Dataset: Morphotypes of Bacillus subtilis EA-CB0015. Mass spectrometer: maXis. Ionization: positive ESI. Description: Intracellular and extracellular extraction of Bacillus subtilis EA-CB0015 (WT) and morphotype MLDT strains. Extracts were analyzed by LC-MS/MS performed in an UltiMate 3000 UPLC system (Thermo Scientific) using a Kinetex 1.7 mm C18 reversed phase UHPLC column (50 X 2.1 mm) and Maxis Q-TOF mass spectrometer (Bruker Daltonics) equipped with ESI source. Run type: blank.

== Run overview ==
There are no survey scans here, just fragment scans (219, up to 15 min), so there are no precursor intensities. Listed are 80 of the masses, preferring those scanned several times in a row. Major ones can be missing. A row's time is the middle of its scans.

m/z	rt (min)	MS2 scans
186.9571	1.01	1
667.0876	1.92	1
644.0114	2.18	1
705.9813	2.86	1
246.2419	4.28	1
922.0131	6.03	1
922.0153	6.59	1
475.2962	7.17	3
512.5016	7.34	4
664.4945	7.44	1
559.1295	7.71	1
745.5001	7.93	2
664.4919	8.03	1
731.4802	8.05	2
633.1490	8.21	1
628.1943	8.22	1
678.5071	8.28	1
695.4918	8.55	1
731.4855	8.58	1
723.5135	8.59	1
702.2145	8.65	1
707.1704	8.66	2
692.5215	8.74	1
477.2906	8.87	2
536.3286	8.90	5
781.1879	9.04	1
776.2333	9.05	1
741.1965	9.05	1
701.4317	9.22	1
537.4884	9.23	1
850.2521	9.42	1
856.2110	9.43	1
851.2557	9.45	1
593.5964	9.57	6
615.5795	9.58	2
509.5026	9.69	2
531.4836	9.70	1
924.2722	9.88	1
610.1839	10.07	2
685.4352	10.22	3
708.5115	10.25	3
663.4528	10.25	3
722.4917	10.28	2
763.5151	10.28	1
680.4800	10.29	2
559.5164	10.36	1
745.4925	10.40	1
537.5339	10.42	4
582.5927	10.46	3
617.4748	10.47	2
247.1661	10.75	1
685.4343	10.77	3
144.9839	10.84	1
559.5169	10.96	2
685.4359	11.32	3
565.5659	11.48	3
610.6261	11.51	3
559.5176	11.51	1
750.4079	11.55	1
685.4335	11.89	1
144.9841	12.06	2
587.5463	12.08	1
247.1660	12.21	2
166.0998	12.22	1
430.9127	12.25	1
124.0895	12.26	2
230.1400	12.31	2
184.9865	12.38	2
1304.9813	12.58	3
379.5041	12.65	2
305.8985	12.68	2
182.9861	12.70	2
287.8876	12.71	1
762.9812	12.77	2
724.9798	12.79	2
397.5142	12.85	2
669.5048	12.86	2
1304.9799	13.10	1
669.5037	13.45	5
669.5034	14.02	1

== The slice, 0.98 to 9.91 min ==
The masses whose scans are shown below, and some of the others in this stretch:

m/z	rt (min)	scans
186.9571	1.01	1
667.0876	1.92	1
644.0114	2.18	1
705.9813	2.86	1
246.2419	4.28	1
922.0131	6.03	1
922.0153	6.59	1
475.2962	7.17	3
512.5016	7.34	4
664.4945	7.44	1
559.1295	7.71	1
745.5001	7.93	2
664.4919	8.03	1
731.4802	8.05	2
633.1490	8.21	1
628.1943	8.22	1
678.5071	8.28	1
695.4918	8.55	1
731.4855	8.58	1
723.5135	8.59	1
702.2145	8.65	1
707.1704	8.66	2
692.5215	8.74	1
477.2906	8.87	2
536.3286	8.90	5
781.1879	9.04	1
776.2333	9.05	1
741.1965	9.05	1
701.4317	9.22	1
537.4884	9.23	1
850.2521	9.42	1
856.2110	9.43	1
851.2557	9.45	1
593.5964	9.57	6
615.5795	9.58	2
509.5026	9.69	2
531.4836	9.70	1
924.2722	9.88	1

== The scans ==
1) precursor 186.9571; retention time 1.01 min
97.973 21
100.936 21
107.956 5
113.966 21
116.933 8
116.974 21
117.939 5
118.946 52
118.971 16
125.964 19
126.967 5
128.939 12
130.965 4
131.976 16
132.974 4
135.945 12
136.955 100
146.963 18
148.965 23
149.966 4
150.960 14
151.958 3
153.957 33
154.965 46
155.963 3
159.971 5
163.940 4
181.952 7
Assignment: Likely inorganic or metal-containing ion. (p = 0.80)

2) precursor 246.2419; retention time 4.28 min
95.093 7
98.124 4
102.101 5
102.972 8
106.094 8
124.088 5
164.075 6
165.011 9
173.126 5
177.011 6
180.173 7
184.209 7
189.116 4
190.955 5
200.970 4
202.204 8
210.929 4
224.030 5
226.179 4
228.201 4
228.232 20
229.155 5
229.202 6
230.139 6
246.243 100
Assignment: Tentative composition C14H32NO2+.

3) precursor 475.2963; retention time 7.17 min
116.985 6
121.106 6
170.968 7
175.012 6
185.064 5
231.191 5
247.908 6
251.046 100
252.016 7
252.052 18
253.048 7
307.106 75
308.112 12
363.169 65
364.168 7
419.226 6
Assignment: Ion formula C28H44O4P+; adduct and structure open. This scan alone may not settle the call.

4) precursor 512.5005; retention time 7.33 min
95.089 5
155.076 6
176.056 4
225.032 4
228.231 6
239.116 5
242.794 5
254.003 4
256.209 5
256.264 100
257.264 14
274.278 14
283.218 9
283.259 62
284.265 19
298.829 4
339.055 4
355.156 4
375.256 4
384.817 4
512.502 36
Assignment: Tentative composition C32H66NO3+. This scan alone may not settle the call.

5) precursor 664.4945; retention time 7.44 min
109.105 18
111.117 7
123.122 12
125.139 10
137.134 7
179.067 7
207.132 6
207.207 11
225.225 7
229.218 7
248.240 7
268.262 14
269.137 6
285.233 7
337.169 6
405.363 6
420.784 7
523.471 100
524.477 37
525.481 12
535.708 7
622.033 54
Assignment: Likely formula C35H70NO8P ([M+H]+, ion C35H71NO8P+). (p = 0.83).
Peaks: 111.117: C8H15+; 137.134: C10H17+; 229.218: C14H29O2+; 248.240: C17H30N+; 268.262: C17H34NO+; 269.137: C14H21O5+; 523.471: C33H63O4+ (loss of C2H8NO4P)

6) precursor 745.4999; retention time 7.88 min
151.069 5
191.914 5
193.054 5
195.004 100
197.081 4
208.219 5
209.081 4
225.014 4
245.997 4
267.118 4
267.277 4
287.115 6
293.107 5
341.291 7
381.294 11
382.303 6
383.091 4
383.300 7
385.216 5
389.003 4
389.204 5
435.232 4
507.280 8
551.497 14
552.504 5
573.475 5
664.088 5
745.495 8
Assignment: Likely formula C38H75O10P ([M+Na]+, ion C38H75NaO10P+). (p = 1.00).
Peaks: 225.014: C4H11NaO7P+; 287.115: C13H19O7+; 745.495: C38H75NaO10P+ (precursor)

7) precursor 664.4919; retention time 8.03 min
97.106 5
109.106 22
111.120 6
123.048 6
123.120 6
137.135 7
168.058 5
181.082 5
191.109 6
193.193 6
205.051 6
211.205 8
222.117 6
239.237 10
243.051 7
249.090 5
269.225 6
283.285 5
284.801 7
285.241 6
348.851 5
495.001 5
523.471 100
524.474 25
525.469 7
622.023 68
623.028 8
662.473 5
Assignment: Lipid: PE 30:0 (C35H70NO8P, [M+H]+).
Peaks: 205.051: C11H9O4+; 211.205: C14H27O+; 239.237: C16H31O+; 269.225: C20H29+; 285.241: C17H33O3+; 523.471: C33H63O4+ (loss of C2H8NO4P)

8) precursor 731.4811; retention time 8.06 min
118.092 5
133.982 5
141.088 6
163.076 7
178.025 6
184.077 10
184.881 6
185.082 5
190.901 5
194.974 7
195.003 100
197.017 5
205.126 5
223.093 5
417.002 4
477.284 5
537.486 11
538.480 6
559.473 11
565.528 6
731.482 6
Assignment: Likely formula C37H73O10P ([M+Na]+, ion C37H73NaO10P+). (p = 0.79).
Peaks: 141.088: C6H14NaO2+; 163.076: C10H11O2+; 195.003: C3H9NaO6P+; 223.093: C10H16NaO4+; 477.284: C20H46O10P+; 731.482: C37H73NaO10P+ (precursor)

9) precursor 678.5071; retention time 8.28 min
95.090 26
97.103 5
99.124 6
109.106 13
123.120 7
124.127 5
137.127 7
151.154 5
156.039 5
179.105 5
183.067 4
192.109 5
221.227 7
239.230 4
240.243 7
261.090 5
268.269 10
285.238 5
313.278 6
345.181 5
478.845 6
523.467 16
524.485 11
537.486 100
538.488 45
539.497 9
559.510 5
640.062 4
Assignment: Lipid: PE 31:0 (C36H72NO8P, [M+H]+). Sum composition; the individual chains are not resolved.
Peaks: 221.227: C16H29+; 345.181: C17H30O5P+; 537.486: C34H65O4+ (loss of C2H8NO4P)

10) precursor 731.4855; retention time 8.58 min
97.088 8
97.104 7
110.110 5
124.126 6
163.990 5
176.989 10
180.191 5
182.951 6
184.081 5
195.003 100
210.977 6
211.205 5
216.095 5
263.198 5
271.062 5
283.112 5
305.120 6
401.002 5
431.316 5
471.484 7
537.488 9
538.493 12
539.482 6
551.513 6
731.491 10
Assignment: Likely formula C37H73O10P ([M+Na]+, ion C37H73NaO10P+). (p = 0.77).
Peaks: 195.003: C3H9NaO6P+; 211.205: C14H27O+; 263.198: C15H28NaO2+; 731.491: C37H73NaO10P+ (precursor)

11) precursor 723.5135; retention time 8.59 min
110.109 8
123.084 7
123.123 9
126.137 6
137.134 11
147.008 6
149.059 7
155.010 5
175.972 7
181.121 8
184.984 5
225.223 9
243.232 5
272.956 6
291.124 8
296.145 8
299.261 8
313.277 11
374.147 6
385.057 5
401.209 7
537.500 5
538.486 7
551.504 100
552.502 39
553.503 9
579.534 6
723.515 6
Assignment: Likely formula C38H75O10P ([M+H]+, ion C38H76O10P+). (p = 0.90).
Peaks: 137.134: C10H17+; 149.059: C9H9O2+; 155.010: C3H8O5P+; 184.984: C3H6O7P+; 225.223: C15H29O+; 243.232: C15H31O2+; 299.261: C18H35O3+; 313.277: C19H37O3+; 551.504: C35H67O4+ (loss of C3H9O6P); 579.534: C37H71O4+ (loss of CH5O6P); 723.515: C38H76O10P+ (precursor)

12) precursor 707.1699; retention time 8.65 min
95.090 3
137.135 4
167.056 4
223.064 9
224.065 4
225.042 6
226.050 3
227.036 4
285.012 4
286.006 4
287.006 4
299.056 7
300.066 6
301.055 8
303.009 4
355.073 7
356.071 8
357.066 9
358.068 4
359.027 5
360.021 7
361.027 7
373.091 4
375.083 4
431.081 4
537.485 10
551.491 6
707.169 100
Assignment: Likely siloxane background ion. This scan alone may not settle the call. (p = 0.93)

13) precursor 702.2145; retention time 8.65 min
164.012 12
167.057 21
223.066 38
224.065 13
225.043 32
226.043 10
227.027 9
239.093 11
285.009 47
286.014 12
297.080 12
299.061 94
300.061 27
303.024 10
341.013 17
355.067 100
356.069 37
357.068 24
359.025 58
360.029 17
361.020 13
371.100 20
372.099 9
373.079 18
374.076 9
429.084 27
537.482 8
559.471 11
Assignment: Likely siloxane background ion. (p = 0.95)

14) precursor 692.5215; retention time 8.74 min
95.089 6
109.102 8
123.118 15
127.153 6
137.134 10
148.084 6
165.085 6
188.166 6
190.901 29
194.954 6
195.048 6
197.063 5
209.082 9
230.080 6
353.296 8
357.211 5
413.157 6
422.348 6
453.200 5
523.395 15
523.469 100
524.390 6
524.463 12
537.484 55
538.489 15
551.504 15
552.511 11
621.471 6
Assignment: Likely formula C37H74NO8P ([M+H]+, ion C37H75NO8P+). (p = 0.90). Class: Glycerophospholipids.
Peaks: 109.102: C8H13+; 123.118: C9H15+; 137.134: C10H17+; 188.166: C10H22NO2+; 209.082: C11H13O4+; 230.080: C6H17NO6P+; 551.504: C35H67O4+ (loss of C2H8NO4P); 621.471: C37H66O5P+

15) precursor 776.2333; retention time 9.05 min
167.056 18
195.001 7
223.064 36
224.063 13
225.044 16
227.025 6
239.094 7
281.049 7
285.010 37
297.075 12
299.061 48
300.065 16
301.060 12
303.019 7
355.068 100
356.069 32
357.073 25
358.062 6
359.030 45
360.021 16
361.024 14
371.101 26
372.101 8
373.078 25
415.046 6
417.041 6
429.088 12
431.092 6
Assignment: Likely siloxane background ion. (p = 0.95)

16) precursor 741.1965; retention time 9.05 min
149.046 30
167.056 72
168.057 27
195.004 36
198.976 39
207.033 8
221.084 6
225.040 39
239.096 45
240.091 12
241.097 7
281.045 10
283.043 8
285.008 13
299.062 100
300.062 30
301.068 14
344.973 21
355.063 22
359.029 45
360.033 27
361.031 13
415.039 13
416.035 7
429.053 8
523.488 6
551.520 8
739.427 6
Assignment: Likely siloxane background ion. This scan alone may not settle the call. (p = 0.93)

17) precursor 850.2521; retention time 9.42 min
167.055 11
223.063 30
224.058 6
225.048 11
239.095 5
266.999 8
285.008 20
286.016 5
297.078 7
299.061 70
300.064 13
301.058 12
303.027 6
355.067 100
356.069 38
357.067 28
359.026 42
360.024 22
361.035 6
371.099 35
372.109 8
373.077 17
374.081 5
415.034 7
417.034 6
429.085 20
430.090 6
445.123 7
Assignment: Likely siloxane background ion. (p = 0.95)

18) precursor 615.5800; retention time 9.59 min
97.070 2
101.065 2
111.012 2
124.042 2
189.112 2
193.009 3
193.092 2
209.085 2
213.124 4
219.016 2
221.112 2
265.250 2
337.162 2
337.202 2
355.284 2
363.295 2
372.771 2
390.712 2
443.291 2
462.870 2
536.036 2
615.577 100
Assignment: Ion formula C38H76N2NaO2+; adduct and structure open. This ion alone may not settle the call.

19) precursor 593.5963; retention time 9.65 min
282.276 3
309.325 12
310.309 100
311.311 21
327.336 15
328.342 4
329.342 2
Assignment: [M+H]+ of C38H76N2O2; probably CCCCCCCCCCCCCCCCCC(=O)NCCNC(=O)CCCCCCCCCCCCCCCCC or a near isomer. (p = 0.75).
Peaks: 309.325: C20H41N2+; 310.309: C20H40NO+; 327.336: C20H43N2O+

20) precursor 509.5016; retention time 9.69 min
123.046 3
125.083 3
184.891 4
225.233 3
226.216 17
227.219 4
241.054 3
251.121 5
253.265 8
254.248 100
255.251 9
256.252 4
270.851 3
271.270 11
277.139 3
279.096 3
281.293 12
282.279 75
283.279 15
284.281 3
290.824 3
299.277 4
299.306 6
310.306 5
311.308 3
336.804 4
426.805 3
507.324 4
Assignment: Likely formula C32H64N2O2 ([M+H]+, ion C32H65N2O2+). (p = 0.92).
Peaks: 226.216: C14H28NO+; 253.265: C16H33N2+; 254.248: C16H32NO+; 281.293: C18H37N2+; 282.279: C18H36NO+; 299.306: C18H39N2O+
Candidates for C32H64N2O2 [M+H]+, with the chance of each: N-[2-(tetradecanoylamino)ethyl]hexadecanamide, CCCCCCCCCCCCCCCC(=O)NCCNC(=O)CCCCCCCCCCCCC: 0.50; other: 0.50

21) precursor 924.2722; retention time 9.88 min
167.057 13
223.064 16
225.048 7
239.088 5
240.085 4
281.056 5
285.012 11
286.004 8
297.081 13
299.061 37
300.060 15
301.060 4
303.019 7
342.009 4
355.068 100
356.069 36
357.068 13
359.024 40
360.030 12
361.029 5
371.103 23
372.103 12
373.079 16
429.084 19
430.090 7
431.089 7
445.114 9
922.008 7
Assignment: Likely siloxane background ion. (p = 0.95)

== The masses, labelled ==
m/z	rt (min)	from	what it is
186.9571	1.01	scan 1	probably an inorganic or metal-containing ion
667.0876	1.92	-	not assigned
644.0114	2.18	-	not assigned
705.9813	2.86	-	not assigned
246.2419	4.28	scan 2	tentatively C14H32NO2+
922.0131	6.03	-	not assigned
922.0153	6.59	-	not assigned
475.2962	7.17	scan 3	probably C28H44O4P+
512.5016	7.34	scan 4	tentatively C32H66NO3+
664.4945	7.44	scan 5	probably C35H70NO8P [M+H]+
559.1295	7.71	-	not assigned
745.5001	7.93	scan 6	probably C38H75O10P [M+Na]+
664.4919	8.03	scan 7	PE 30:0, C35H70NO8P [M+H]+
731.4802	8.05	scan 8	probably C37H73O10P [M+Na]+
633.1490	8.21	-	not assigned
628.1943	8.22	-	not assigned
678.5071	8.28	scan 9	PE 31:0, C36H72NO8P [M+H]+
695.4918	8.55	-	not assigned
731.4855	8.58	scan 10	probably C37H73O10P [M+Na]+
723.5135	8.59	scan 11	probably C38H75O10P [M+H]+
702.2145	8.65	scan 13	probably a siloxane background ion
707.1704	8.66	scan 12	probably a siloxane background ion
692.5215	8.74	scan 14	probably C37H74NO8P [M+H]+
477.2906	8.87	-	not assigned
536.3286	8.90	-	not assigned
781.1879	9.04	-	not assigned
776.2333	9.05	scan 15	probably a siloxane background ion
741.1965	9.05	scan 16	probably a siloxane background ion
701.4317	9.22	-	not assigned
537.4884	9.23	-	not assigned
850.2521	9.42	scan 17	probably a siloxane background ion
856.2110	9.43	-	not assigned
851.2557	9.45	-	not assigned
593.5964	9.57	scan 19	likely CCCCCCCCCCCCCCCCCC(=O)NCCNC(=O)CCCCCCCCCCCCCCCCC or an isomer, C38H76N2O2 [M+H]+, usually a lab contaminant
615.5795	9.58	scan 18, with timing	probably [M+Na]+ of the molecule that gives 593.5964 (C38H76N2O2), usually a lab contaminant
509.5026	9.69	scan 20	probably C32H64N2O2 [M+H]+
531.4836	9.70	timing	probably [M+Na]+ of the molecule that gives 509.5026 (C32H64N2O2)
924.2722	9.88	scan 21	probably a siloxane background ion

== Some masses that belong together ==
- At 9.57 min, 2 masses probably come from one molecule, likely CCCCCCCCCCCCCCCCCC(=O)NCCNC(=O)CCCCCCCCCCCCCCCCC or an isomer (C38H76N2O2), usually a lab contaminant: 593.5964 [M+H]+ and 615.5795 [M+Na]+.
- At 9.69 min, 2 masses probably come from one molecule, C32H64N2O2: 509.5026 [M+H]+ and 531.4836 [M+Na]+.